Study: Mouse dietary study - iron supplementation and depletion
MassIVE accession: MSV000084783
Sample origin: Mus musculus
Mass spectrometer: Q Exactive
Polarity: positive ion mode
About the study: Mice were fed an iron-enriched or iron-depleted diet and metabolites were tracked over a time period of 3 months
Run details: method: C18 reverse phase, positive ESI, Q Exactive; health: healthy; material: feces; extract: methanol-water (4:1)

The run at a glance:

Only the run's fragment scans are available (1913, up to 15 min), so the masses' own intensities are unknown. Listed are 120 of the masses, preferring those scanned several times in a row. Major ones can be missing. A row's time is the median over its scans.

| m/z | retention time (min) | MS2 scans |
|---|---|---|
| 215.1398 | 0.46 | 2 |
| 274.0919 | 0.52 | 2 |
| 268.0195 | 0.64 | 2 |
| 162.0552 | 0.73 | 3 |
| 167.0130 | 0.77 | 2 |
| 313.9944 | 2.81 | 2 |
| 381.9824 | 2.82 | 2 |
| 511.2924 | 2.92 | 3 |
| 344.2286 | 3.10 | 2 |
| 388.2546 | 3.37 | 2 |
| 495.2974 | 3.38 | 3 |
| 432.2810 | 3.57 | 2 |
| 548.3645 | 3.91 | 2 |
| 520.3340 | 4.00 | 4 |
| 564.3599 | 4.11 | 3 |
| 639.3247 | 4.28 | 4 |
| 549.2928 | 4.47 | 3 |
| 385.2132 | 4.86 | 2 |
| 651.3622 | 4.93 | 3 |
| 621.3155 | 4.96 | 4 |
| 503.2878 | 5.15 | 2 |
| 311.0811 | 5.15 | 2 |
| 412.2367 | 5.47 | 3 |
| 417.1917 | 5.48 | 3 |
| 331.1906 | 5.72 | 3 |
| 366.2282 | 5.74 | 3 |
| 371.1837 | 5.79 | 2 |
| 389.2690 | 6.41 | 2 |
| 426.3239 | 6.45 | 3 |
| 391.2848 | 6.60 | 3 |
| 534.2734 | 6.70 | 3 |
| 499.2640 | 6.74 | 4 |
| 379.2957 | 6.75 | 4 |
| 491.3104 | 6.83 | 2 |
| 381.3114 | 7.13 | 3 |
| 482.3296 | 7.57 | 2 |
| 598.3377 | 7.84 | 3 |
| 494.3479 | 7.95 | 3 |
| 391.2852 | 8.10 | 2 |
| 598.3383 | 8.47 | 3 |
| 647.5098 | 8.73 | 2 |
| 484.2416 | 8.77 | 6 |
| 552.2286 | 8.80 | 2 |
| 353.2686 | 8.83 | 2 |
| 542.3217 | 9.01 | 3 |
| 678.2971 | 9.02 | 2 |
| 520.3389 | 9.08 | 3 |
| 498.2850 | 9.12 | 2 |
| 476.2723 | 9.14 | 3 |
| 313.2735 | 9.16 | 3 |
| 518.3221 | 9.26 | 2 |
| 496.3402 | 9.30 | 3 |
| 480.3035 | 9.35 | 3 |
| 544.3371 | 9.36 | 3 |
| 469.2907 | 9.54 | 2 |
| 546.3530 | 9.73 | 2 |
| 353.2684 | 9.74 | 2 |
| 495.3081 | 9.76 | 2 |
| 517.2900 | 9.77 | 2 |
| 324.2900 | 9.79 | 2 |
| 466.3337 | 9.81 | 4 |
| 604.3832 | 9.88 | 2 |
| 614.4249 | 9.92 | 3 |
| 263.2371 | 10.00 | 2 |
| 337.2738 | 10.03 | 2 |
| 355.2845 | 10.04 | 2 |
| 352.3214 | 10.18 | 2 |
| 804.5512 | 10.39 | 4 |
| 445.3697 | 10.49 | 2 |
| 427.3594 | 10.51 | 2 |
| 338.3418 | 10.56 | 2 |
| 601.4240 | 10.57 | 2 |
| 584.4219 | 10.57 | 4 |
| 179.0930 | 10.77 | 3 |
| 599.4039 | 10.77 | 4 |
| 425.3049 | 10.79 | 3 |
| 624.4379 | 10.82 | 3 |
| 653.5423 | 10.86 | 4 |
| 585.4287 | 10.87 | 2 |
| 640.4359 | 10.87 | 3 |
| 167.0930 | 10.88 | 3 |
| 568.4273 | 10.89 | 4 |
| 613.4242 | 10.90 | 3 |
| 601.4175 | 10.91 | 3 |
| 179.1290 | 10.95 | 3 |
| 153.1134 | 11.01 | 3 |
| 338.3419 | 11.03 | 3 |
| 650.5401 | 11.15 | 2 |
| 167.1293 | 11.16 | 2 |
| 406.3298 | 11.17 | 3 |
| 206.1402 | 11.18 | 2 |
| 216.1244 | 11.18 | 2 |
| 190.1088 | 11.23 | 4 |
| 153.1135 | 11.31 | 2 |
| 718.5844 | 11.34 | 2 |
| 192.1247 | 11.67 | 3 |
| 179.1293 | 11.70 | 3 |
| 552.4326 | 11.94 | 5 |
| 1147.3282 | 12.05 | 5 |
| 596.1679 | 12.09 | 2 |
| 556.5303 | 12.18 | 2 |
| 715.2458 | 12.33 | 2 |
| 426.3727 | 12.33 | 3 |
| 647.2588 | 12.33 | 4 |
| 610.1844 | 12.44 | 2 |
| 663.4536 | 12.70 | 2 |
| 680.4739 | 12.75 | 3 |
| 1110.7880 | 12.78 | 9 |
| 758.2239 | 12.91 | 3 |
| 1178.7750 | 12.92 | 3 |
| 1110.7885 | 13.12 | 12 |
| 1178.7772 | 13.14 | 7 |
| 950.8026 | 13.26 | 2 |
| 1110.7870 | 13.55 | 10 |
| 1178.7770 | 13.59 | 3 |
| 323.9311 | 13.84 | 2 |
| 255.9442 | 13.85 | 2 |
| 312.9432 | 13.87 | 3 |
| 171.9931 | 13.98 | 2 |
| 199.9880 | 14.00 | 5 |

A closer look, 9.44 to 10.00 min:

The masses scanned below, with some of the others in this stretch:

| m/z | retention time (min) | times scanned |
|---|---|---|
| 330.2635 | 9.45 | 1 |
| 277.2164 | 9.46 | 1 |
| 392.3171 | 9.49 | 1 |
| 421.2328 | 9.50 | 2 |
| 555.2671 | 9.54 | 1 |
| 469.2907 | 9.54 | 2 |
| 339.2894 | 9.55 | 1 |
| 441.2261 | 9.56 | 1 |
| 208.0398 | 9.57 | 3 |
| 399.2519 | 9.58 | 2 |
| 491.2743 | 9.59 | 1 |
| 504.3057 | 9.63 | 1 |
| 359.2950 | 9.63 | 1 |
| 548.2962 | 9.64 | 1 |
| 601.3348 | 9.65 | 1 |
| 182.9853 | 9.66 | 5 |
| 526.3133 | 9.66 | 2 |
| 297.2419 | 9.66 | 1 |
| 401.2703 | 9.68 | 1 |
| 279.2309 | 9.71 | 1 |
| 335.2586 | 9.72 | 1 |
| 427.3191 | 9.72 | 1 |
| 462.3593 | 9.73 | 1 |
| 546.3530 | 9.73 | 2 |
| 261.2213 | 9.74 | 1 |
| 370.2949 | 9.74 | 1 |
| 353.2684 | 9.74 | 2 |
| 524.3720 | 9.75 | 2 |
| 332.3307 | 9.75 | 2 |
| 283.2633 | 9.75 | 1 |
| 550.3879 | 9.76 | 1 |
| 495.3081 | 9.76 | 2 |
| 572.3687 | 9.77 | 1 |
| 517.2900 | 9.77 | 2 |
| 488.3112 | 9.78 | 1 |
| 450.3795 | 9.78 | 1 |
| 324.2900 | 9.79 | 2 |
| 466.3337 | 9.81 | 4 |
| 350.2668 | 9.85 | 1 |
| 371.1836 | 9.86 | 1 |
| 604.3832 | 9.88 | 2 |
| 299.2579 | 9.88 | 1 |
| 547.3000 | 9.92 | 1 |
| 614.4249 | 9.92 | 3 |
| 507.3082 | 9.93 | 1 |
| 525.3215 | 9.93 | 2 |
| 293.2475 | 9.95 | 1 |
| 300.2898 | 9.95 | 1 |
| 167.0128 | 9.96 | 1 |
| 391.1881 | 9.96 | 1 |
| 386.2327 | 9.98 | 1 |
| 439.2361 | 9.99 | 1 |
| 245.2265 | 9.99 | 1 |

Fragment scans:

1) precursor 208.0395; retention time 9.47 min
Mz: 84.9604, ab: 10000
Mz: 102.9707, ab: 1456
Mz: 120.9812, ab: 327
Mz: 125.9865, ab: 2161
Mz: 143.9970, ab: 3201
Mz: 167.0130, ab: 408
Reads as calcium adduct ion (CaC7H10N3O2+).

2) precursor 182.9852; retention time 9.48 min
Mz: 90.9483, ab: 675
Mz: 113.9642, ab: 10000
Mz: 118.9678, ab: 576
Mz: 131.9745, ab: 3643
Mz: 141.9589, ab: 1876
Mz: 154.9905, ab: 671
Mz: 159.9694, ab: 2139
Likely inorganic or metal-containing ion.

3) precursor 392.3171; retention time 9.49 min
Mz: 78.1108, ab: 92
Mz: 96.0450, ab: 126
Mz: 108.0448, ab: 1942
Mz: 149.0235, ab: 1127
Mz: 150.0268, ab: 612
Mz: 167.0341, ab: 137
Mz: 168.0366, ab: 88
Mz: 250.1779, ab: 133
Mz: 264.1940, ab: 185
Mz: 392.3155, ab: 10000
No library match. No confident formula. By mass alone: 108.0448 C6H6NO+, 96.0450 C5H6NO+.

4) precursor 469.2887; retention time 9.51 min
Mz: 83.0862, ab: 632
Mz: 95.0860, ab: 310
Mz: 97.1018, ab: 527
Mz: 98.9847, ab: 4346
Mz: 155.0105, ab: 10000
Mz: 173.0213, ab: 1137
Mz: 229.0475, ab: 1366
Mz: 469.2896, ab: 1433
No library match. Candidate ion formulas, none certain: C22H42N2NaO7+ 0.13. By mass alone: 97.1018 C7H13+, 83.0862 C6H11+.

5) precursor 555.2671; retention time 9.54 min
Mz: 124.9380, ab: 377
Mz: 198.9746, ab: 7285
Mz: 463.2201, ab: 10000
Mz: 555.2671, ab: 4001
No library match. Candidate ion formulas, none certain: C25H39N4O10+ 0.12.

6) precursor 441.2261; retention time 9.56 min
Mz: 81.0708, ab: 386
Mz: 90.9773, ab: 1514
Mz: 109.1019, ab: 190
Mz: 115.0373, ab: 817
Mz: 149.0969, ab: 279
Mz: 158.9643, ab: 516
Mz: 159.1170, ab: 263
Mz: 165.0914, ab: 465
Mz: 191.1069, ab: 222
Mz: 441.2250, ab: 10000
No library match. No confident formula. By mass alone: 159.1170 C12H15+, 149.0969 C10H13O+, 109.1019 C8H13+.

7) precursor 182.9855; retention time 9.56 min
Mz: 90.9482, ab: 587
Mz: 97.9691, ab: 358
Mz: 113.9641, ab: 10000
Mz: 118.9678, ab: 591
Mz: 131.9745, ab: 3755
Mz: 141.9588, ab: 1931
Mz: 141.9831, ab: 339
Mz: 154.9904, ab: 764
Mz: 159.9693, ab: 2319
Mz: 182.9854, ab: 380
Likely inorganic or metal-containing ion.

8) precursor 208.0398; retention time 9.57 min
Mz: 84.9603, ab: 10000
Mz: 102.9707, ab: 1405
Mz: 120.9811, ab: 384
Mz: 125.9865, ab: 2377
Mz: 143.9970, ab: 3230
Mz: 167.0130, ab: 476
Reads as calcium adduct ion (CaC7H10N3O2+).

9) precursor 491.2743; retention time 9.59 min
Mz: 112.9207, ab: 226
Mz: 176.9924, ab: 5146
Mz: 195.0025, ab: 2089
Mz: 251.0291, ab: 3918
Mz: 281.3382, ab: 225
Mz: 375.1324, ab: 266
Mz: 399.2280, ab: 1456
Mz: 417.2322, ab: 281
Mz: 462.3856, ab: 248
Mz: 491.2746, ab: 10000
Probably LPG O-16:1, C22H45O8P, as [M+Na]+.
Peak formulas, by exact mass: 176.9924: C3H7NaO5P+; 195.0025: C3H9NaO6P+; 251.0291: C6H13NaO7P+; 399.2280: C19H37NaO5P+ loss of C3H8O3; 491.2746: C22H45NaO8P+ (precursor)

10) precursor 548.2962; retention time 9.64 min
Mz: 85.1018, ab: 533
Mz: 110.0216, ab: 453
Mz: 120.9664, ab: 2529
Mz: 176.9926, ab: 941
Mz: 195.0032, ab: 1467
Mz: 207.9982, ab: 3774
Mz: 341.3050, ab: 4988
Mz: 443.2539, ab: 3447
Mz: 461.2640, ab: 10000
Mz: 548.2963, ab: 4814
A weak lead: LPS 18:0, C24H48NO9P, [M+Na]+.
Peak formulas, by exact mass: 85.1018: C6H13+; 110.0216: C3H5NNaO2+; 176.9926: C3H7NaO5P+; 195.0032: C3H9NaO6P+; 207.9982: C3H8NNaO6P+; 341.3050: C21H41O3+; 443.2539: C21H41NaO6P+; 461.2640: C21H43NaO7P+ loss of C3H5NO2; 548.2963: C24H48NNaO9P+ (precursor)

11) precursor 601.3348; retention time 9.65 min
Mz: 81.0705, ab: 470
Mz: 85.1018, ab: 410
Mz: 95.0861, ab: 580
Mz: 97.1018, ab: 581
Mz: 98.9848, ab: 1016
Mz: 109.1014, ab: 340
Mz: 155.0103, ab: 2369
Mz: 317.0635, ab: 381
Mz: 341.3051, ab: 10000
Probably LPI 18:0, C27H53O12P, as [M+H]+.
Peak formulas, by exact mass: 81.0705: C6H9+; 85.1018: C6H13+; 95.0861: C7H11+; 97.1018: C7H13+; 98.9848: H4O4P+; 155.0103: C3H8O5P+; 341.3051: C21H41O3+

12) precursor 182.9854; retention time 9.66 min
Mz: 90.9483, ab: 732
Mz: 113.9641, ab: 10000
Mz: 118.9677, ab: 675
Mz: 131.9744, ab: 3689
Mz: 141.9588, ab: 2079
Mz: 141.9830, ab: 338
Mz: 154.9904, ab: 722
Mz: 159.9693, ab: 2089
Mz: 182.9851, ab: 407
Likely inorganic or metal-containing ion.

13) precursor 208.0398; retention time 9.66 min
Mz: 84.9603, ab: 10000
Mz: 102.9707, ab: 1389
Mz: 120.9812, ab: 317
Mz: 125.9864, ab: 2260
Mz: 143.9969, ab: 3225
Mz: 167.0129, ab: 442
Reads as calcium adduct ion (CaC7H10N3O2+).

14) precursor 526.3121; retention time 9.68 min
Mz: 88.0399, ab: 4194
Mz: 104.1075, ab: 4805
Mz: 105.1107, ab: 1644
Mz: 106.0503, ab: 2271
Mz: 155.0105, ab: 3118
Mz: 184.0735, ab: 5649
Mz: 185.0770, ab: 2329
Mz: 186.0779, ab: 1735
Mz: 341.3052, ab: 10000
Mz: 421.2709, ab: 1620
Comes out with scan 10, and together they fit one molecule, C24H48NO9P, as [M+Na]+ there and [M+H]+ here. A weak lead: LPS 18:0, C24H48NO9P, [M+H]+. A better scan would help confirm this.
Peak formulas, by exact mass: 88.0399: C3H6NO2+; 104.1075: C5H14NO+; 106.0503: C3H8NO3+; 155.0105: C3H8O5P+; 184.0735: C5H15NO4P+; 341.3052: C21H41O3+

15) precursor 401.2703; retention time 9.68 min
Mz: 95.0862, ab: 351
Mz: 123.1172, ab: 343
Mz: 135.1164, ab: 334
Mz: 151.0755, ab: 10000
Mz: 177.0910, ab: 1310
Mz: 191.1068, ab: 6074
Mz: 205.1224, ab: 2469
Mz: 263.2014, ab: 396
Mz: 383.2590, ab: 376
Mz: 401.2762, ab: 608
[M+H]+ of C25H36O4; best candidate, uncertain: 11'-carboxy-gamma-tocotrienol, CC(=CCCC1(C)CCc2cc(O)c(C)c(C)c2O1)CCC=C(C)CCC(=O)O. Class: Prenol lipids.
Structure candidates for C25H36O4 [M+H]+, most likely first: 11'-carboxy-gamma-tocotrienol, CC(=CCCC1(C)CCc2cc(O)c(C)c(C)c2O1)CCC=C(C)CCC(=O)O, p=0.58; other, p=0.42
Peak formulas, by exact mass: 151.0755: C9H11O2+; 177.0910: C11H13O2+; 191.1068: C12H15O2+; 205.1224: C13H17O2+

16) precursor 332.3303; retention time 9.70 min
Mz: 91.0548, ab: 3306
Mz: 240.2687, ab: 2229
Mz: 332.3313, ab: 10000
Tentatively Benzyl-dimethyl-tetradecylammonium, CCCCCCCCCCCCCC[N+](C)(C)Cc1ccccc1 or a related isomer (C23H42N, [M]+). Class: Benzene and substituted derivatives.
Peak formulas, by exact mass: 91.0548: C7H7+; 240.2687: C16H34N+ loss of C7H8; 332.3313: C23H42N+ (precursor)

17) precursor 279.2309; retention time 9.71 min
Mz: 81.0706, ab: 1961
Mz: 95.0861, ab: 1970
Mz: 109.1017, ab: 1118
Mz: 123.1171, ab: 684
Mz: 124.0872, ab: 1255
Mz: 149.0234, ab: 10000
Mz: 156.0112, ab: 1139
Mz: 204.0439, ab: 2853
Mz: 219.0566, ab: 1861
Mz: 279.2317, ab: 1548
Composition C18H31O2+; not identified further. May be an in-source fragment.

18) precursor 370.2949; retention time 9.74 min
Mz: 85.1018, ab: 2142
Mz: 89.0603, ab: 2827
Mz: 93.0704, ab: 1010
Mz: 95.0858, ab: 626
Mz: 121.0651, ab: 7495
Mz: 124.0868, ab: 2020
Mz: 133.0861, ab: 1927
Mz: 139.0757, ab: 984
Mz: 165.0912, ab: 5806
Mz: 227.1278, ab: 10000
Ion C21H40NO4+, likely [M+NH4]+ of C21H36O4; structure open.
Structure candidates for C21H36O4 [M+NH4]+, most likely first: CCCCCCC(C)(C)c1ccc(OCCOCCOCCO)cc1, p=0.29; other, p=0.71
Peak formulas, by exact mass: 85.1018: C6H13+; 93.0704: C7H9+; 95.0858: C7H11+; 121.0651: C8H9O+; 139.0757: C8H11O2+; 165.0912: C10H13O2+; 227.1278: C12H19O4+

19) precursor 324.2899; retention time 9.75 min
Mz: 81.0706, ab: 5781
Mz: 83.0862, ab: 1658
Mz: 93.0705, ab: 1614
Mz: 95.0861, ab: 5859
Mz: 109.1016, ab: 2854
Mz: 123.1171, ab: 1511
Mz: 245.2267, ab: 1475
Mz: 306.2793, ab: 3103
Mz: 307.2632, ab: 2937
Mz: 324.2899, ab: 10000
Ion C20H38NO2+, likely [M+H]+ of C20H37NO2; structure open.
Peak formulas, by exact mass: 81.0706: C6H9+; 83.0862: C6H11+; 93.0705: C7H9+; 95.0861: C7H11+; 109.1016: C8H13+; 123.1171: C9H15+; 245.2267: C18H29+; 306.2793: C20H36NO+ loss of H2O; 307.2632: C20H35O2+ loss of NH3; 324.2899: C20H38NO2+ (precursor)

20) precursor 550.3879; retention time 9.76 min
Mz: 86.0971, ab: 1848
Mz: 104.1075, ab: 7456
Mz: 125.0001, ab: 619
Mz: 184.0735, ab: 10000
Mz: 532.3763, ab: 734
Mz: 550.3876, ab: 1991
lysophosphatidylcholine; LPC 20:1; C28H56NO7P; [M+H]+.
Peak formulas, by exact mass: 86.0971: C5H12N+; 104.1075: C5H14NO+; 125.0001: C2H6O4P+; 184.0735: C5H15NO4P+; 532.3763: C28H55NO6P+ loss of H2O; 550.3876: C28H57NO7P+ (precursor)

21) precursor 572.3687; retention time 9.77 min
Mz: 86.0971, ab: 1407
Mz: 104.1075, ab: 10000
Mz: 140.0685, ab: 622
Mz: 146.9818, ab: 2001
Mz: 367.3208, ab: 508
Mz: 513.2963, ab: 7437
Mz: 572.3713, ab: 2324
Comes out with scan 20, and the two masses fit one molecule, C28H56NO7P, as [M+H]+ there and [M+Na]+ here. That would make the ion C28H56NNaO7P+.
Peak formulas, by exact mass: 86.0971: C5H12N+; 104.1075: C5H14NO+; 140.0685: C5H11NNaO2+; 146.9818: C2H5NaO4P+; 367.3208: C23H43O3+; 513.2963: C25H47NaO7P+ loss of C3H9N; 572.3713: C28H56NNaO7P+ (precursor)

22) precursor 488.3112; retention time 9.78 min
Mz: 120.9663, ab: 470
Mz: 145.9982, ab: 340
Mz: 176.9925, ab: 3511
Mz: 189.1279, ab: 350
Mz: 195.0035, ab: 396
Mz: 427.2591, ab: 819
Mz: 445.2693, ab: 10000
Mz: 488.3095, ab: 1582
Probably LPE O-18:1, C23H48NO6P, as [M+Na]+.
Peak formulas, by exact mass: 176.9925: C3H7NaO5P+; 427.2591: C21H41NaO5P+ loss of C2H7NO; 445.2693: C21H43NaO6P+ loss of C2H5N; 488.3095: C23H48NNaO6P+ (precursor)

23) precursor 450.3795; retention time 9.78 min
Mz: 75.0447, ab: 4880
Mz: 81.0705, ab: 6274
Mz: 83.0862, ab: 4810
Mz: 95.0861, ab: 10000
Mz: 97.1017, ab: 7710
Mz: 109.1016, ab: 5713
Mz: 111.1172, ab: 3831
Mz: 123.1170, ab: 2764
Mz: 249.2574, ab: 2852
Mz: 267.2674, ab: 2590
Ion C24H52NO6+, likely [M+NH4]+ of C24H48O6; structure open.
Peak formulas, by exact mass: 75.0447: C3H7O2+; 81.0705: C6H9+; 83.0862: C6H11+; 95.0861: C7H11+; 97.1017: C7H13+; 109.1016: C8H13+; 111.1172: C8H15+; 123.1170: C9H15+

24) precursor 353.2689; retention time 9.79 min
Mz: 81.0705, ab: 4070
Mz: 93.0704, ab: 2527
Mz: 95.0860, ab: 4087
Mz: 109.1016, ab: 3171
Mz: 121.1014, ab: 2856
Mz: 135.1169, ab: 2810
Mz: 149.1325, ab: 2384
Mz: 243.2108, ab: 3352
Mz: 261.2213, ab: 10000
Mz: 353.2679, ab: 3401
[M+H]+ of MG 18:3, C21H36O4.
Peak formulas, by exact mass: 81.0705: C6H9+; 93.0704: C7H9+; 95.0860: C7H11+; 109.1016: C8H13+; 121.1014: C9H13+; 135.1169: C10H15+; 149.1325: C11H17+; 243.2108: C18H27+; 261.2213: C18H29O+ loss of C3H8O3; 353.2679: C21H37O4+ (precursor)

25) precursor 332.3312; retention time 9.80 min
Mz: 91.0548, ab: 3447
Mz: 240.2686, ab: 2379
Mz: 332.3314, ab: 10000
Tentatively Benzyl-dimethyl-tetradecylammonium, CCCCCCCCCCCCCC[N+](C)(C)Cc1ccccc1 or a related isomer (C23H42N, [M]+). Class: Benzene and substituted derivatives.
Peak formulas, by exact mass: 91.0548: C7H7+; 240.2686: C16H34N+ loss of C7H8; 332.3314: C23H42N+ (precursor)

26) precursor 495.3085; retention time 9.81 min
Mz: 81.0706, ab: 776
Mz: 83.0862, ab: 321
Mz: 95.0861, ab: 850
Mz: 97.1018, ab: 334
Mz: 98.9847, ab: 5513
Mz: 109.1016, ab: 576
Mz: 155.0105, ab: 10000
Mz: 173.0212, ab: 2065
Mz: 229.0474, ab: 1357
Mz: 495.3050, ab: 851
Ion C24H48O8P+, likely [M+H]+ of C24H47O8P; structure open. Class: Glycerophospholipids.
Peak formulas, by exact mass: 81.0706: C6H9+; 95.0861: C7H11+; 98.9847: H4O4P+; 109.1016: C8H13+; 155.0105: C3H8O5P+; 173.0212: C3H10O6P+; 229.0474: C6H14O7P+; 495.3050: C24H48O8P+ (precursor)

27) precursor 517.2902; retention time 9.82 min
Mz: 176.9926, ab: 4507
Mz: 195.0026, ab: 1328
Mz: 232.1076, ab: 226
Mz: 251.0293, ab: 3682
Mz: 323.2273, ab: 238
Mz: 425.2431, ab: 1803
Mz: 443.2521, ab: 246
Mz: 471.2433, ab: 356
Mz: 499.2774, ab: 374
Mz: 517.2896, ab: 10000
Comes out with scan 26, and together they fit one molecule, C24H47O8P, as [M+H]+ there and [M+Na]+ here. A weak lead: LPG O-18:2, C24H47O8P, [M+Na]+.
Peak formulas, by exact mass: 176.9926: C3H7NaO5P+; 195.0026: C3H9NaO6P+; 251.0293: C6H13NaO7P+; 425.2431: C21H39NaO5P+ loss of C3H8O3; 517.2896: C24H47NaO8P+ (precursor)

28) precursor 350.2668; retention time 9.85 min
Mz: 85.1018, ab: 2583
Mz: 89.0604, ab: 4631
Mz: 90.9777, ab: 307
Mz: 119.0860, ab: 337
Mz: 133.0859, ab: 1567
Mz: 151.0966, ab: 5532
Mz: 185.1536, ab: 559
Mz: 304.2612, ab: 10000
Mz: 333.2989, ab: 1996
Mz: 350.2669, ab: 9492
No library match. No confident formula. Neutral losses: CH2O2 to 304.2612. By mass alone: 133.0859 C6H13O3+, 89.0604 C4H9O2+, 85.1018 C6H13+. Possible markers: 133.0859 (polyethylene glycol unit), 89.0604 (polyethylene glycol unit).

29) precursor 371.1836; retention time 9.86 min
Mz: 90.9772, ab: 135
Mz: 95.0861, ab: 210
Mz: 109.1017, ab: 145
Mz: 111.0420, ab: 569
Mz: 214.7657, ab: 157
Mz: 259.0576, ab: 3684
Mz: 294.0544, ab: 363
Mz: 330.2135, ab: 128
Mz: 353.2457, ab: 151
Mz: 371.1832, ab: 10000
Ion C20H28NaO5+, likely [M+Na]+ of C20H28O5; structure open.
Peak formulas, by exact mass: 95.0861: C7H11+; 111.0420: C4H8NaO2+; 259.0576: C12H12NaO5+; 371.1832: C20H28NaO5+ (precursor)

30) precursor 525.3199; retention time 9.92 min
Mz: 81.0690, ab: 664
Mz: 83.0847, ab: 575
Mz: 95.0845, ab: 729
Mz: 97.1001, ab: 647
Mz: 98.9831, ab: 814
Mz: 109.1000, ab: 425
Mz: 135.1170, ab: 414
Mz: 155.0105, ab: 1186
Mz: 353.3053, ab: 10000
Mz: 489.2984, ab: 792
A weak lead: LPG 19:1, C25H49O9P, [M+H]+.
Peak formulas, by exact mass: 135.1170: C10H15+; 155.0105: C3H8O5P+; 353.3053: C22H41O3+; 489.2984: C25H46O7P+ loss of 2 H2O

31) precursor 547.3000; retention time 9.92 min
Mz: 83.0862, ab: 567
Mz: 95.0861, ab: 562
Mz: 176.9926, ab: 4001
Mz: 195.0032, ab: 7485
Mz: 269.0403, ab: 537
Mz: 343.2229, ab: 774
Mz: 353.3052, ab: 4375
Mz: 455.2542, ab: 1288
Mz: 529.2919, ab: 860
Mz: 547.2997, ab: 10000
A weak lead: LPG 19:1, C25H49O9P, [M+Na]+.
Peak formulas, by exact mass: 83.0862: C6H11+; 95.0861: C7H11+; 176.9926: C3H7NaO5P+; 195.0032: C3H9NaO6P+; 353.3052: C22H41O3+; 455.2542: C22H41NaO6P+ loss of C3H8O3; 529.2919: C25H47NaO8P+ loss of H2O; 547.2997: C25H49NaO9P+ (precursor)

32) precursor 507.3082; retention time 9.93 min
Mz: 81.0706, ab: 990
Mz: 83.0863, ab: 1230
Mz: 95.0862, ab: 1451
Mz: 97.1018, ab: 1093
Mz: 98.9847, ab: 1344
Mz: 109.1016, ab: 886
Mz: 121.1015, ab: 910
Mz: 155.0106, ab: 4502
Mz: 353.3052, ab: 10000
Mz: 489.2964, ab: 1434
A weak lead: LPG 19:1, C25H49O9P, [M+H-H2O]+. This ion alone may not settle the call.
Peak formulas, by exact mass: 81.0706: C6H9+; 83.0863: C6H11+; 95.0862: C7H11+; 97.1018: C7H13+; 98.9847: H4O4P+; 109.1016: C8H13+; 121.1015: C9H13+; 155.0106: C3H8O5P+; 353.3052: C22H41O3+

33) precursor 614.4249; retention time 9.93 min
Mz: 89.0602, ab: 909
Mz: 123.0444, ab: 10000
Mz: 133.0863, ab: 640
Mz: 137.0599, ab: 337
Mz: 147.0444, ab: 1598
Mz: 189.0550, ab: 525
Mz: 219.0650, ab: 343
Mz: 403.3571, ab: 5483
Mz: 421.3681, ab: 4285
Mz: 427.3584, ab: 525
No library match. No confident formula. By mass alone: 133.0863 C6H13O3+, 123.0444 C7H7O2+, 89.0602 C4H9O2+.

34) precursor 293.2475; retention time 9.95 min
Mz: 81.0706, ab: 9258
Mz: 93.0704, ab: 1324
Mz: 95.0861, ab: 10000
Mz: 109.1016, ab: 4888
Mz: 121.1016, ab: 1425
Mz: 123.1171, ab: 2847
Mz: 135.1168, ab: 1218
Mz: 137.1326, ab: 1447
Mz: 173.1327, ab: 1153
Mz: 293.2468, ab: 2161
Ion C19H33O2+, likely [M+H]+ of C19H32O2; structure open. Class: Fatty Acyls.
Peak formulas, by exact mass: 81.0706: C6H9+; 93.0704: C7H9+; 95.0861: C7H11+; 109.1016: C8H13+; 121.1016: C9H13+; 123.1171: C9H15+; 135.1168: C10H15+; 137.1326: C10H17+; 293.2468: C19H33O2+ (precursor)

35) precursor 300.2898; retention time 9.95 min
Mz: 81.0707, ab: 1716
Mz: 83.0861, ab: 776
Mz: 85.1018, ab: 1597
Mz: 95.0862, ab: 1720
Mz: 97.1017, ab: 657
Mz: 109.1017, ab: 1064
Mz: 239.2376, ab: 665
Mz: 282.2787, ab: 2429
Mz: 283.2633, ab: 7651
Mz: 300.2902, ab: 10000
Composition C18H38NO2+; not identified further. Class: Organonitrogen compounds.
Peak formulas, by exact mass: 81.0707: C6H9+; 83.0861: C6H11+; 85.1018: C6H13+; 95.0862: C7H11+; 97.1017: C7H13+; 109.1017: C8H13+; 239.2376: C16H31O+ loss of C2H7NO; 283.2633: C18H35O2+ loss of NH3; 300.2902: C18H38NO2+ (precursor)

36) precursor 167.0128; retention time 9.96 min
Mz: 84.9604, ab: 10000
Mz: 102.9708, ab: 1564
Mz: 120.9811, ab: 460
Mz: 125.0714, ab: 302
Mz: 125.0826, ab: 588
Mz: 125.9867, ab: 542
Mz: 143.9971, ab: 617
Likely inorganic or metal-containing ion.

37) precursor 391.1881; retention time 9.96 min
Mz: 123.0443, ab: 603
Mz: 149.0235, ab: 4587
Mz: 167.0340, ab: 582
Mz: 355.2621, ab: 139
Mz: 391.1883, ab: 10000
Ion C23H28NaO4+, likely [M+Na]+ of C23H28O4; structure open. Class: Benzene and substituted derivatives. This ion alone may not settle the call.
Peak formulas, by exact mass: 123.0443: C7H7O2+; 149.0235: C8H5O3+; 167.0340: C8H7O4+; 391.1883: C23H28NaO4+ (precursor)

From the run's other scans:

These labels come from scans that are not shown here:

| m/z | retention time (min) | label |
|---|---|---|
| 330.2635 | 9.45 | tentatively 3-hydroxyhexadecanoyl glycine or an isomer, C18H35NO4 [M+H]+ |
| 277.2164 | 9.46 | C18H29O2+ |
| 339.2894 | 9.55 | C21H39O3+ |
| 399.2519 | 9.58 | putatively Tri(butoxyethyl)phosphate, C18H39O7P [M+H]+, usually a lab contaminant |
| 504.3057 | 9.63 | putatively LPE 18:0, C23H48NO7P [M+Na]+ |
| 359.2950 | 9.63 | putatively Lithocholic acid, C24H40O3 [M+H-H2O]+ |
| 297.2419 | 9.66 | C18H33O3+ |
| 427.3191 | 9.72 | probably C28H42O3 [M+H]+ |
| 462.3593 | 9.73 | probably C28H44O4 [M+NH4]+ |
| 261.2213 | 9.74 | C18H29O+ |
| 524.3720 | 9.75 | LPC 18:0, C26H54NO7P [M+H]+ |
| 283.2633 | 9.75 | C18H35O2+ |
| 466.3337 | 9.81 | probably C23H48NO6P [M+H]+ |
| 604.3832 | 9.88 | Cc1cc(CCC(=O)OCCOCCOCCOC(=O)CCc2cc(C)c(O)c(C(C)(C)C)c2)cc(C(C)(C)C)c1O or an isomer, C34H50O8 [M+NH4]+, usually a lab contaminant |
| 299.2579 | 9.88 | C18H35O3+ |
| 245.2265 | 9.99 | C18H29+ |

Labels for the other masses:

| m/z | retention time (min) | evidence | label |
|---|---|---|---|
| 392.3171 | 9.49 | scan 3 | not assigned |
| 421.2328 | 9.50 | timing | probably [M+Na]+ of the molecule that gives 399.2519 (putatively Tri(butoxyethyl)phosphate), usually a lab contaminant |
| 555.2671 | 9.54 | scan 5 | not assigned |
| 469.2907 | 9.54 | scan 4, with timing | probably [M+H]+ of the molecule that gives 491.2743 (likely LPG O-16:1) |
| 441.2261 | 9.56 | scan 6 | not assigned |
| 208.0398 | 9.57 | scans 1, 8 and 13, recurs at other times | probably a calcium adduct ion (perhaps background, or a peak's tail) |
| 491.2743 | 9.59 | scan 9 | likely LPG O-16:1, C22H45O8P [M+Na]+ |
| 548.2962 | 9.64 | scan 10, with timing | probably [M+Na]+ of the molecule that gives 526.3133 (tentatively LPS 18:0) |
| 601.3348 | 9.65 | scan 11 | likely LPI 18:0, C27H53O12P [M+H]+ |
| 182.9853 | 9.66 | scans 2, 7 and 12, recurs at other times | probably an inorganic or metal-containing ion (perhaps background, or a peak's tail) |
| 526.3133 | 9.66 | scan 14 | tentatively LPS 18:0, C24H48NO9P [M+H]+ |
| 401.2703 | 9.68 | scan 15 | tentatively 11'-carboxy-gamma-tocotrienol, C25H36O4 [M+H]+ |
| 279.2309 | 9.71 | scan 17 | probably C18H31O2+ |
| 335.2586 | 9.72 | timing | probably [M+H-H2O]+ of the molecule that gives 353.2684 (MG 18:3) |
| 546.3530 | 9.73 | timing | probably [M+Na]+ of the molecule that gives 524.3720 (LPC 18:0) |
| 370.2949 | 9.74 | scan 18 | probably C21H36O4 [M+NH4]+ |
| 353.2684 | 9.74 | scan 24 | MG 18:3, C21H36O4 [M+H]+ |
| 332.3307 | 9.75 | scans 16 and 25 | tentatively Benzyl-dimethyl-tetradecylammonium or an isomer, C23H42N [M]+, usually a lab contaminant |
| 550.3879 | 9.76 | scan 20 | LPC 20:1, C28H56NO7P [M+H]+ |
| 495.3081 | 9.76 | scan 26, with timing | probably [M+H]+ of the molecule that gives 517.2900 (tentatively LPG O-18:2) |
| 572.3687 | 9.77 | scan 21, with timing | probably [M+Na]+ of the molecule that gives 550.3879 (LPC 20:1) |
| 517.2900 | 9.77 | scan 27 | tentatively LPG O-18:2, C24H47O8P [M+Na]+ |
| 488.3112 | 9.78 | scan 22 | likely LPE O-18:1, C23H48NO6P [M+Na]+ |
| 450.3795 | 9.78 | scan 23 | probably C24H48O6 [M+NH4]+ |
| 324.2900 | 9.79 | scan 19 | probably C20H37NO2 [M+H]+ |
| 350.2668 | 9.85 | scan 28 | not assigned |
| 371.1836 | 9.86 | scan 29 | probably C20H28O5 [M+Na]+ |
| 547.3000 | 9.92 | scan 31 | tentatively LPG 19:1, C25H49O9P [M+Na]+ |
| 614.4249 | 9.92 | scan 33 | not assigned |
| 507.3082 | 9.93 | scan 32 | tentatively LPG 19:1, C25H49O9P [M+H-H2O]+ |
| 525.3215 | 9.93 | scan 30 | tentatively LPG 19:1, C25H49O9P [M+H]+ |
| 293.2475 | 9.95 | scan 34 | probably C19H32O2 [M+H]+ |
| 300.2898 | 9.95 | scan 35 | C18H38NO2+ |
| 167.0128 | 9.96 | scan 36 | probably an inorganic or metal-containing ion |
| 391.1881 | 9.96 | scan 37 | probably C23H28O4 [M+Na]+ |
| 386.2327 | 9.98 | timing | probably [M+NH4]+ of the molecule that gives 391.1881 (C23H28O4) |
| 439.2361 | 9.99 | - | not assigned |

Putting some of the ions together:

- At 9.58 min, 2 masses probably come from one molecule, putatively Tri(butoxyethyl)phosphate (C18H39O7P), usually a lab contaminant: 399.2519 [M+H]+ and 421.2328 [M+Na]+.
- At 9.59 min, 2 masses probably come from one molecule, likely LPG O-16:1 (C22H45O8P): 491.2743 [M+Na]+ and 469.2907 [M+H]+.
- At 9.66 min, 2 masses probably come from one molecule, tentatively LPS 18:0 (C24H48NO9P): 526.3133 [M+H]+ and 548.2962 [M+Na]+.
- At 9.74 min, 2 masses probably come from one molecule, MG 18:3 (C21H36O4): 353.2684 [M+H]+ and 335.2586 [M+H-H2O]+.
- At 9.75 min, 2 masses probably come from one molecule, LPC 18:0 (C26H54NO7P): 524.3720 [M+H]+ and 546.3530 [M+Na]+.
- At 9.76 min, 2 masses probably come from one molecule, LPC 20:1 (C28H56NO7P): 550.3879 [M+H]+ and 572.3687 [M+Na]+.
- At 9.77 min, 2 masses probably come from one molecule, tentatively LPG O-18:2 (C24H47O8P): 517.2900 [M+Na]+ and 495.3081 [M+H]+.
- At 9.96 min, 2 masses probably come from one molecule, C23H28O4: 391.1881 [M+Na]+ and 386.2327 [M+NH4]+.